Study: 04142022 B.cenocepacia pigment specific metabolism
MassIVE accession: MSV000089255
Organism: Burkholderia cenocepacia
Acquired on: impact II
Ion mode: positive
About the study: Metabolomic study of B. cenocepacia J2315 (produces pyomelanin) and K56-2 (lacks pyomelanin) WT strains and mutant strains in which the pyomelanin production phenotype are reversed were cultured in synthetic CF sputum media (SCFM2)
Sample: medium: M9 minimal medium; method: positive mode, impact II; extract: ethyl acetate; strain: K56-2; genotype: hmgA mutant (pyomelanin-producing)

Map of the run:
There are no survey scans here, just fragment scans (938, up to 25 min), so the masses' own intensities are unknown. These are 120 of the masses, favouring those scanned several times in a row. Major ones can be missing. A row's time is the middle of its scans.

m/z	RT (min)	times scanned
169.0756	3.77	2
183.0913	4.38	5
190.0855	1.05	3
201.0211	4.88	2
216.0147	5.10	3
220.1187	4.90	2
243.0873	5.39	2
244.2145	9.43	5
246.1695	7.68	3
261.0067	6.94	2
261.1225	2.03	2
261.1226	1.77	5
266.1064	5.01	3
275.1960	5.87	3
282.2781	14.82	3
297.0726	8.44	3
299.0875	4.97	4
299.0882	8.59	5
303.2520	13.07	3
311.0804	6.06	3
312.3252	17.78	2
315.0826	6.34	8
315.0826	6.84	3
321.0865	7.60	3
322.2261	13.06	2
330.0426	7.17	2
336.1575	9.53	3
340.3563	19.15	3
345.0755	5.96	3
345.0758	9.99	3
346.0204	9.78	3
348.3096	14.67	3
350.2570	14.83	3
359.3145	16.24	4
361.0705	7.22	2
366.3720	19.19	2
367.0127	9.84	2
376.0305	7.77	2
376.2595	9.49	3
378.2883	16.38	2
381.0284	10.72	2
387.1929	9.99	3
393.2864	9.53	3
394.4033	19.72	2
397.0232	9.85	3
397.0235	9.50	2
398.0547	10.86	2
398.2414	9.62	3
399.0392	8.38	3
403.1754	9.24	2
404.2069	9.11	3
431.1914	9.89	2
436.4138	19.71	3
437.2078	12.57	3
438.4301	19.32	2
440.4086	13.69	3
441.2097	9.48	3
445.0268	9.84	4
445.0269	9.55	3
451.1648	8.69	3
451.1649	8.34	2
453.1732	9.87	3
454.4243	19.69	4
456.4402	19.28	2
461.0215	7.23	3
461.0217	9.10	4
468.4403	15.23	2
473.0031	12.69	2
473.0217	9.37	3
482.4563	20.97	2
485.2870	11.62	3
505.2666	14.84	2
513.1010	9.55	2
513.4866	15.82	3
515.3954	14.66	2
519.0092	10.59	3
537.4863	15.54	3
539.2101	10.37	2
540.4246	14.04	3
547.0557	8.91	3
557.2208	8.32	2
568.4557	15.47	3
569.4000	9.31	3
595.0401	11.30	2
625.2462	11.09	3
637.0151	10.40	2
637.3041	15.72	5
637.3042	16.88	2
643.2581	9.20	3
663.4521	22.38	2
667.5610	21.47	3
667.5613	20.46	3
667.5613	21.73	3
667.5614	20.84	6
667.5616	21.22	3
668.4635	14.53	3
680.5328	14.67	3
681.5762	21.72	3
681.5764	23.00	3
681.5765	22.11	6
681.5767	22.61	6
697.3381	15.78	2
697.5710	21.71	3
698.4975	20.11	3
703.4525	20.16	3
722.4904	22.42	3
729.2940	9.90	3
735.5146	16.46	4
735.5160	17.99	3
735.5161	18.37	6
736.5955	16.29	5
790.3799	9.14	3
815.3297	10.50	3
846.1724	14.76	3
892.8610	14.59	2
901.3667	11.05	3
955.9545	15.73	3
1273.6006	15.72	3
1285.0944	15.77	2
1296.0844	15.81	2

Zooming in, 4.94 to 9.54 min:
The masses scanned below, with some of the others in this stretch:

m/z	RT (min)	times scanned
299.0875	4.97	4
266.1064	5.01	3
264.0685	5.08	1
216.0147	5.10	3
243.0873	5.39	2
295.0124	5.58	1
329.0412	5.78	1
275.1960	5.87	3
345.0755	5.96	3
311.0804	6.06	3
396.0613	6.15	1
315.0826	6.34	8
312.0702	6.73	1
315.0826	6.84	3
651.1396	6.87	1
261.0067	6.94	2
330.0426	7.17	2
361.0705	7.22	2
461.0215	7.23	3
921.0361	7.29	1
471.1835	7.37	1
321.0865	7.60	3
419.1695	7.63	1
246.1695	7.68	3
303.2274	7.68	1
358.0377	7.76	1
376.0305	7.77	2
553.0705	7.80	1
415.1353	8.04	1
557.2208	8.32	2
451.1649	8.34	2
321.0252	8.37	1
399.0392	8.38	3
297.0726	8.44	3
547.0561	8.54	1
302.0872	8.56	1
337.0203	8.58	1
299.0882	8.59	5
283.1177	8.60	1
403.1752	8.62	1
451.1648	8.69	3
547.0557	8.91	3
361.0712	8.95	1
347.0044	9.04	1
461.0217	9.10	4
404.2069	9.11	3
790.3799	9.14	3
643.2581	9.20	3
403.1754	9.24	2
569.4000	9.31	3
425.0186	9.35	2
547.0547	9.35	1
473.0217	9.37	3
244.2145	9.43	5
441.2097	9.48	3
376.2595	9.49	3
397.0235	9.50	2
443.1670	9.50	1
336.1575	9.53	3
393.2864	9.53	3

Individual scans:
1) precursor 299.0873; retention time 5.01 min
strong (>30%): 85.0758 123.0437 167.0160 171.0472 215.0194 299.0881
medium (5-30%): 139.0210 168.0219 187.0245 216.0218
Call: Fragments: 215.0194 C9H11O2S2+, 123.0437 C7H7O2+, 85.0758 C4H9N2+. Ion C13H19N2O2S2+, likely [M+H]+ of C13H18N2O2S2; structure open.

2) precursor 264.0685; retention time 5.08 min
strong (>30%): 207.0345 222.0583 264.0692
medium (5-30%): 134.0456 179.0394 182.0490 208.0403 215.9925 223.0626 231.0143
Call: Neutral losses: C2H2O to 222.0583. Fragments with one fitting formula: 134.0456 C5H4N5+. Formula candidates: C13H14NO3S+ 0.27.

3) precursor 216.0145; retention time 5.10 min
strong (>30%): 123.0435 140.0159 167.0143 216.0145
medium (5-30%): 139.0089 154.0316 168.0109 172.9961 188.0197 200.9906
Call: Neutral losses: CO to 188.0197, CH4S to 168.0109. Ion formula probably C8H10NO2S2+. This spectrum alone may not be enough to confirm it.
Possible structures for C8H9NO2S2 [M+H]+ (probability): CSC1=CC(=O)C(N)=C(SC)C1=O (in silico): 6%; CSC1=C(SC)C(=O)C(N)=CC1=O (in silico): 5%; not listed: 89%

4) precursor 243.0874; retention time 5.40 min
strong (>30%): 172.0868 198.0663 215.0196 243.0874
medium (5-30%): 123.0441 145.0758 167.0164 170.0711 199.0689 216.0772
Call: Neutral losses: HCN to 216.0772, CH3NO to 198.0663. Fragments with one fitting formula: 145.0758 C9H9N2+, 123.0441 C7H7O2+.

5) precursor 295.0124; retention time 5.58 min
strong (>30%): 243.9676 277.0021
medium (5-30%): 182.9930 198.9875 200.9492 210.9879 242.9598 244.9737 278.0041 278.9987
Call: Neutral losses: H2O to 277.0021. Formula candidates: C9H13O7P2+ 0.57. Top candidate: [M+H]+ of C9H12O7P2. If C9H13O7P2+: fragment formulas: 277.0021 C9H11O6P2+, 242.9598 C8H5O5P2+.

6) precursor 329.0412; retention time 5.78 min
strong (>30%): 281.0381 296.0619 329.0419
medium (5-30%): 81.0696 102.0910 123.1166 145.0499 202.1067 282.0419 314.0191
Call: Neutral losses: CH4S to 281.0381. Fragments with one fitting formula: 123.1166 C9H15+, 102.0910 C5H12NO+, 81.0696 C6H9+. Formula candidates: C12H13N2O7S+ 0.13.

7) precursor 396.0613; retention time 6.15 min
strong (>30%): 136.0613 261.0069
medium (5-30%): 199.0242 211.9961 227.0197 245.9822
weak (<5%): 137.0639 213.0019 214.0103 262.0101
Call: Fragments with one fitting formula: 136.0613 C5H6N5+. Often a marker: 136.0613 (protonated adenine); isomers are possible. Formula candidates: C14H16N5O5P2+ 0.18.

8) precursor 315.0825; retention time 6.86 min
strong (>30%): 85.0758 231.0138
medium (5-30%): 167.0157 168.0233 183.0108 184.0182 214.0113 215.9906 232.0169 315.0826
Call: Fragments with one fitting formula: 85.0758 C4H9N2+. Formula candidates: C13H19N2O3S2+ 0.37.

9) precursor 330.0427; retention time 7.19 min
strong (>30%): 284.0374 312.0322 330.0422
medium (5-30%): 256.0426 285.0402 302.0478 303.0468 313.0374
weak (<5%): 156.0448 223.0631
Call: Neutral losses: H2O to 312.0322, CO to 302.0478, CH2O2 to 284.0374.

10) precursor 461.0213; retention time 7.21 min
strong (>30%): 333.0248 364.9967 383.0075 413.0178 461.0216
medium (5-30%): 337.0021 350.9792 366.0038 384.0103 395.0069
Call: Neutral losses: CH4S to 413.0178. Formula candidates: C18H13N4O7S2+ 0.08.

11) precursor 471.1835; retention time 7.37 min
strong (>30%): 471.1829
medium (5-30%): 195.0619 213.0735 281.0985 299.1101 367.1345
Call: Assigned product ions: 281.0985 C12H18NaO6+, 213.0735 C8H14NaO5+, 195.0619 C8H12NaO4+. [M+Na]+ of C20H32O11, probably CC(O)CC(=O)OC(C)CC(=O)OC(C)CC(=O)OC(C)CC(=O)OC(C)CC(=O)O.
Possible structures for C20H32O11 [M+Na]+ (probability): CC(O)CC(=O)OC(C)CC(=O)OC(C)CC(=O)OC(C)CC(=O)OC(C)CC(=O)O: 78%; not listed: 22%

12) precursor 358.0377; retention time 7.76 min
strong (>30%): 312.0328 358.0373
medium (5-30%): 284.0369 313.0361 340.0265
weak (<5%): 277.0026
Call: Neutral losses: H2O to 340.0265, CH2O2 to 312.0328.

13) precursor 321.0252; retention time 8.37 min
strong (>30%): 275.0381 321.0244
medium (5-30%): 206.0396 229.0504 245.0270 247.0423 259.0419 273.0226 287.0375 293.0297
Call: Reads as metal adduct ion.

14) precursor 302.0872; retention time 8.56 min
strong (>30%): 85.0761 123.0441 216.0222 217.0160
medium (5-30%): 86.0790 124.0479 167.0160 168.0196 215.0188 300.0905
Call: Fragments with one fitting formula: 123.0441 C7H7O2+, 85.0761 C4H9N2+.

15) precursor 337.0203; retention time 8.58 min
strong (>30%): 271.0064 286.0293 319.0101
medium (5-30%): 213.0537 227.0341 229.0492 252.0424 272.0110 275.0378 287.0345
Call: Neutral losses: H2O to 319.0101.

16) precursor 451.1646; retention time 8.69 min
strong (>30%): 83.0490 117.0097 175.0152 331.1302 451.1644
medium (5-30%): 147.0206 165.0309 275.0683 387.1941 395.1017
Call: Neutral losses: C4H8 to 395.1017. Assigned ions: 395.1017 C15H25O8P2+, 175.0152 C6H8O4P+, 165.0309 C5H10O4P+, 147.0206 C5H8O3P+, 83.0490 C5H7O+. Ion formula probably C19H33O8P2+.

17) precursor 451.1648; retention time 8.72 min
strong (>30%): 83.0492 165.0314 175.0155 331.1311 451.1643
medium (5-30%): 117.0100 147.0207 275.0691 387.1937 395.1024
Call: Neutral losses: C4H8 to 395.1024. Fragment formulas: 175.0155 C6H8O4P+, 83.0492 C5H7O+. Ion formula probably C19H33O8P2+.

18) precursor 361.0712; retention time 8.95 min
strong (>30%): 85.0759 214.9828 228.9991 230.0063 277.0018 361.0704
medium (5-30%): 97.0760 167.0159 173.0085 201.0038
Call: Fragments with one fitting formula: 97.0760 C5H9N2+, 85.0759 C4H9N2+.

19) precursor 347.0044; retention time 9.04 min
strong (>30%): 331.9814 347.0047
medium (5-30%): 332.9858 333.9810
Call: Reads as inorganic or metal-containing ion. A better scan would help confirm this.

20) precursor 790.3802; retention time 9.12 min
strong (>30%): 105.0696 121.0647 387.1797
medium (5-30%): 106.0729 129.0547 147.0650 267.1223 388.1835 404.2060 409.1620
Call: Fragments with one fitting formula: 129.0547 C6H9O3+, 121.0647 C8H9O+, 105.0696 C8H9+.

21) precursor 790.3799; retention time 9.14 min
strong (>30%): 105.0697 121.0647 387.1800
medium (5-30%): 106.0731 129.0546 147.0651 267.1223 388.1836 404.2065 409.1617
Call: Ion formula probably C44H56NO12+. Another ion of the same compound would help confirm this.

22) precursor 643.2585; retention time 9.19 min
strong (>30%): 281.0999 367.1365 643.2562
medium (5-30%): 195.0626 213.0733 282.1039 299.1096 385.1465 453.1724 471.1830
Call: Assigned ions: 299.1096 C12H20NaO7+, 213.0733 C8H14NaO5+, 195.0626 C8H12NaO4+. [M+Na]+ of C28H44O15, probably CC(O)CC(=O)OC(C)CC(=O)OC(C)CC(=O)OC(C)CC(=O)OC(C)CC(=O)OC(C)CC(=O)OC(C)CC(=O)O. Likely class: Carboxylic acids and derivatives.
Possible structures for C28H44O15 [M+Na]+ (probability): CC(O)CC(=O)OC(C)CC(=O)OC(C)CC(=O)OC(C)CC(=O)OC(C)CC(=O)OC(C)CC(=O)OC(C)CC(=O)O: 80%; not listed: 20%

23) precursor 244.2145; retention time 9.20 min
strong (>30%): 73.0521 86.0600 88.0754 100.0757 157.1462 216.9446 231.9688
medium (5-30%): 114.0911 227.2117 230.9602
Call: No annotation.

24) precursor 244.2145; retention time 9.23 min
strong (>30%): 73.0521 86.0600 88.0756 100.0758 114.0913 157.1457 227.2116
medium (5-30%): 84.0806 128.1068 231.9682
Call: No annotation.

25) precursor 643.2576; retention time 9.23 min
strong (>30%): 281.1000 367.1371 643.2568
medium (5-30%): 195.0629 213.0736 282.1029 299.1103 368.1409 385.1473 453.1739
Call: Fragments: 453.1739 C22H29O10+, 367.1371 C18H23O8+, 281.1000 C14H17O6+, 195.0629 C8H12NaO4+. [M+Na]+ of C28H44O15, probably CC(O)CC(=O)OC(C)CC(=O)OC(C)CC(=O)OC(C)CC(=O)OC(C)CC(=O)OC(C)CC(=O)OC(C)CC(=O)O. Likely class: Carboxylic acids and derivatives.
Possible structures for C28H44O15 [M+Na]+ (probability): CC(O)CC(=O)OC(C)CC(=O)OC(C)CC(=O)OC(C)CC(=O)OC(C)CC(=O)OC(C)CC(=O)OC(C)CC(=O)O: 80%; not listed: 20%

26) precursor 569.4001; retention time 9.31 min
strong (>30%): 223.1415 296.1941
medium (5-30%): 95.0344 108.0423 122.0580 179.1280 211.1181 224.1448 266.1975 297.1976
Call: Assigned product ions: 296.1941 C13H27N3NaO3+, 223.1415 C10H20N2NaO2+. Ion formula probably C26H54N6NaO6+.

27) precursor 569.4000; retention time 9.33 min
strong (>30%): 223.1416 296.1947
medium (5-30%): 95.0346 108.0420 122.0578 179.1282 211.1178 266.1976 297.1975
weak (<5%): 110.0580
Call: Assigned product ions: 223.1416 C10H20N2NaO2+, 179.1282 C9H15N4+. Ion formula probably C26H54N6NaO6+.

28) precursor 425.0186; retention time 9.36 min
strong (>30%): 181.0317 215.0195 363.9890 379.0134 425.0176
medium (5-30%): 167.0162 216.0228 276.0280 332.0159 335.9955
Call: Neutral losses: CH2O2 to 379.0134.

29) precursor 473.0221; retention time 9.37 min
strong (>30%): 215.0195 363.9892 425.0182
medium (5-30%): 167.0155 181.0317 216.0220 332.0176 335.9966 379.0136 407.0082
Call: Likely iron adduct ion: FeC14H20NO12Na+.

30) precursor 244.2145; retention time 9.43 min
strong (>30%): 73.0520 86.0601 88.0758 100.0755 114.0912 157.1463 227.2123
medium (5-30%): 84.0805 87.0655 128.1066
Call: Unknown.

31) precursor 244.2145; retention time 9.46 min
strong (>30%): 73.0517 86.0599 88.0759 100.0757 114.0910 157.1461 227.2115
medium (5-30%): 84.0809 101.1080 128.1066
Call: No annotation.

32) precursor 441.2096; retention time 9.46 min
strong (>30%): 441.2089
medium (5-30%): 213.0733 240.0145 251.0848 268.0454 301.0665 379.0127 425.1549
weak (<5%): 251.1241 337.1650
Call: Ion formula probably C20H34NaO9+. A better scan would help confirm this.

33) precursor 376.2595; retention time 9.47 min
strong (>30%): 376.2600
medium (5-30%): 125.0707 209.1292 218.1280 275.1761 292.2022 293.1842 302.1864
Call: Fragments: 293.1842 C16H25N2O3+, 218.1280 C12H16N3O+, 125.0707 C6H9N2O+. Tentatively CC(C)(C)C(=O)Nc1cc(NC(=O)C(C)(C)C)cc(NC(=O)C(C)(C)C)c1 (C21H33N3O3, [M+H]+). Likely class: Benzene and substituted derivatives.
Possible structures for C21H33N3O3 [M+H]+ (probability): CC(C)(C)C(=O)Nc1cc(NC(=O)C(C)(C)C)cc(NC(=O)C(C)(C)C)c1: 69%; not listed: 31%

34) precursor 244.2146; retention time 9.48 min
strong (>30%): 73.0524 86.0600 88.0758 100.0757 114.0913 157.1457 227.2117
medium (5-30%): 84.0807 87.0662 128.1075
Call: Not annotated.

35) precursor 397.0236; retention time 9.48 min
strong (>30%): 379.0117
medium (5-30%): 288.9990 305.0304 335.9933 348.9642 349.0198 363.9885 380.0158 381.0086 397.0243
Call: Reads as metal adduct ion. A better scan would help confirm this.

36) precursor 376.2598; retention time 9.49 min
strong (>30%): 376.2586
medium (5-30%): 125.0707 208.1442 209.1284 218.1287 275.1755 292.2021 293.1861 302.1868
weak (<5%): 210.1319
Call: Fragments: 293.1861 C16H25N2O3+, 275.1755 C16H23N2O2+, 209.1284 C11H17N2O2+. [M+H]+ of C21H33N3O3, probably CC(C)(C)C(=O)Nc1cc(NC(=O)C(C)(C)C)cc(NC(=O)C(C)(C)C)c1. Likely class: Benzene and substituted derivatives.
Possible structures for C21H33N3O3 [M+H]+ (probability): CC(C)(C)C(=O)Nc1cc(NC(=O)C(C)(C)C)cc(NC(=O)C(C)(C)C)c1: 70%; not listed: 30%

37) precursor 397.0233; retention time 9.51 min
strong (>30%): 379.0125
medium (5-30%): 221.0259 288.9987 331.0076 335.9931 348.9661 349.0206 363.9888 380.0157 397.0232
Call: Reads as metal adduct ion. A better scan would help confirm this.

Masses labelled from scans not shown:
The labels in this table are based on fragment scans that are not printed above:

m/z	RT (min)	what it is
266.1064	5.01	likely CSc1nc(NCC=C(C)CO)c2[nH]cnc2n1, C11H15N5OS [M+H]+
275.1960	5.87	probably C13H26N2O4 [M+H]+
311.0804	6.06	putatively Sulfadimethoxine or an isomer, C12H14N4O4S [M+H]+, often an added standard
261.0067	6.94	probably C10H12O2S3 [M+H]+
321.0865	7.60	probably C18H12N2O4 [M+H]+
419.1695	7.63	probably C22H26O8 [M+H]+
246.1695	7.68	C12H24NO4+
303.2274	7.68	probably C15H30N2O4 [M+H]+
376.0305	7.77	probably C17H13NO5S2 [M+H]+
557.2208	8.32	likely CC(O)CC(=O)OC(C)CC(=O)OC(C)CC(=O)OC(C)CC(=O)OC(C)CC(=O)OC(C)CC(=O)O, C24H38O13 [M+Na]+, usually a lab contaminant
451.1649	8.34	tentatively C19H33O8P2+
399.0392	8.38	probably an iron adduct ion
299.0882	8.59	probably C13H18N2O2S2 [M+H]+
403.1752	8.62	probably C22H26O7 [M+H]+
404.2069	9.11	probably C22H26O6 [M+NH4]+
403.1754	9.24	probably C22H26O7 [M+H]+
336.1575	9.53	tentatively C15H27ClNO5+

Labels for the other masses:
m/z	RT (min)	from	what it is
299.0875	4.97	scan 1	probably C13H18N2O2S2 [M+H]+
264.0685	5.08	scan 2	unassigned
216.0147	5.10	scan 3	tentatively C8H10NO2S2+
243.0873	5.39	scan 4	unassigned
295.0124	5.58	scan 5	unassigned
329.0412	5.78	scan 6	unassigned
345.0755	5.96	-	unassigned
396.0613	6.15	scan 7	unassigned
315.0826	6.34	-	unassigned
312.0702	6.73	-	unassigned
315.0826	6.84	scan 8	unassigned
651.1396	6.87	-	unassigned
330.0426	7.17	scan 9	unassigned
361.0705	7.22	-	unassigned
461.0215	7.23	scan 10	unassigned
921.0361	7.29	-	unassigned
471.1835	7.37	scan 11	likely CC(O)CC(=O)OC(C)CC(=O)OC(C)CC(=O)OC(C)CC(=O)OC(C)CC(=O)O, C20H32O11 [M+Na]+
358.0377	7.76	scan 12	unassigned
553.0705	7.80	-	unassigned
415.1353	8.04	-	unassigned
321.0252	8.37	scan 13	probably a metal adduct ion
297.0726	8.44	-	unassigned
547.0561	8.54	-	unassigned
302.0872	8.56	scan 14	unassigned
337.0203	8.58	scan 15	unassigned
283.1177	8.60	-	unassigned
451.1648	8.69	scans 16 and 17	tentatively C19H33O8P2+
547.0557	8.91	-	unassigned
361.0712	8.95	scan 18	unassigned
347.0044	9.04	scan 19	probably an inorganic or metal-containing ion
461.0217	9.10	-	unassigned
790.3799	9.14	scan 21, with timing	probably [2M+NH4]+ of the molecule that gives 404.2069 (C22H26O6)
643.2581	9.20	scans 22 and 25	likely CC(O)CC(=O)OC(C)CC(=O)OC(C)CC(=O)OC(C)CC(=O)OC(C)CC(=O)OC(C)CC(=O)OC(C)CC(=O)O, C28H44O15 [M+Na]+, usually a lab contaminant
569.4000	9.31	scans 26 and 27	tentatively C26H54N6NaO6+
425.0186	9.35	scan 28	unassigned
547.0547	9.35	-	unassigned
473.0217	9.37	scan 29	probably an iron adduct ion
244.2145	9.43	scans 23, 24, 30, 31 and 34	unassigned
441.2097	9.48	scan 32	tentatively C20H34NaO9+
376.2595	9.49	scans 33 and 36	likely CC(C)(C)C(=O)Nc1cc(NC(=O)C(C)(C)C)cc(NC(=O)C(C)(C)C)c1, C21H33N3O3 [M+H]+, usually a lab contaminant
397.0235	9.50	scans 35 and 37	probably a metal adduct ion
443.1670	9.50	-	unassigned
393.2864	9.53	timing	probably [M+NH4]+ of the molecule that gives 376.2595 (C21H33N3O3), usually a lab contaminant

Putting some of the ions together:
- At 9.11 min, 2 masses probably come from one molecule, C22H26O6: 404.2069 [M+NH4]+ and 790.3799 [2M+NH4]+.
- At 9.49 min, 2 masses probably come from one molecule, likely CC(C)(C)C(=O)Nc1cc(NC(=O)C(C)(C)C)cc(NC(=O)C(C)(C)C)c1 (C21H33N3O3), usually a lab contaminant: 376.2595 [M+H]+ and 393.2864 [M+NH4]+.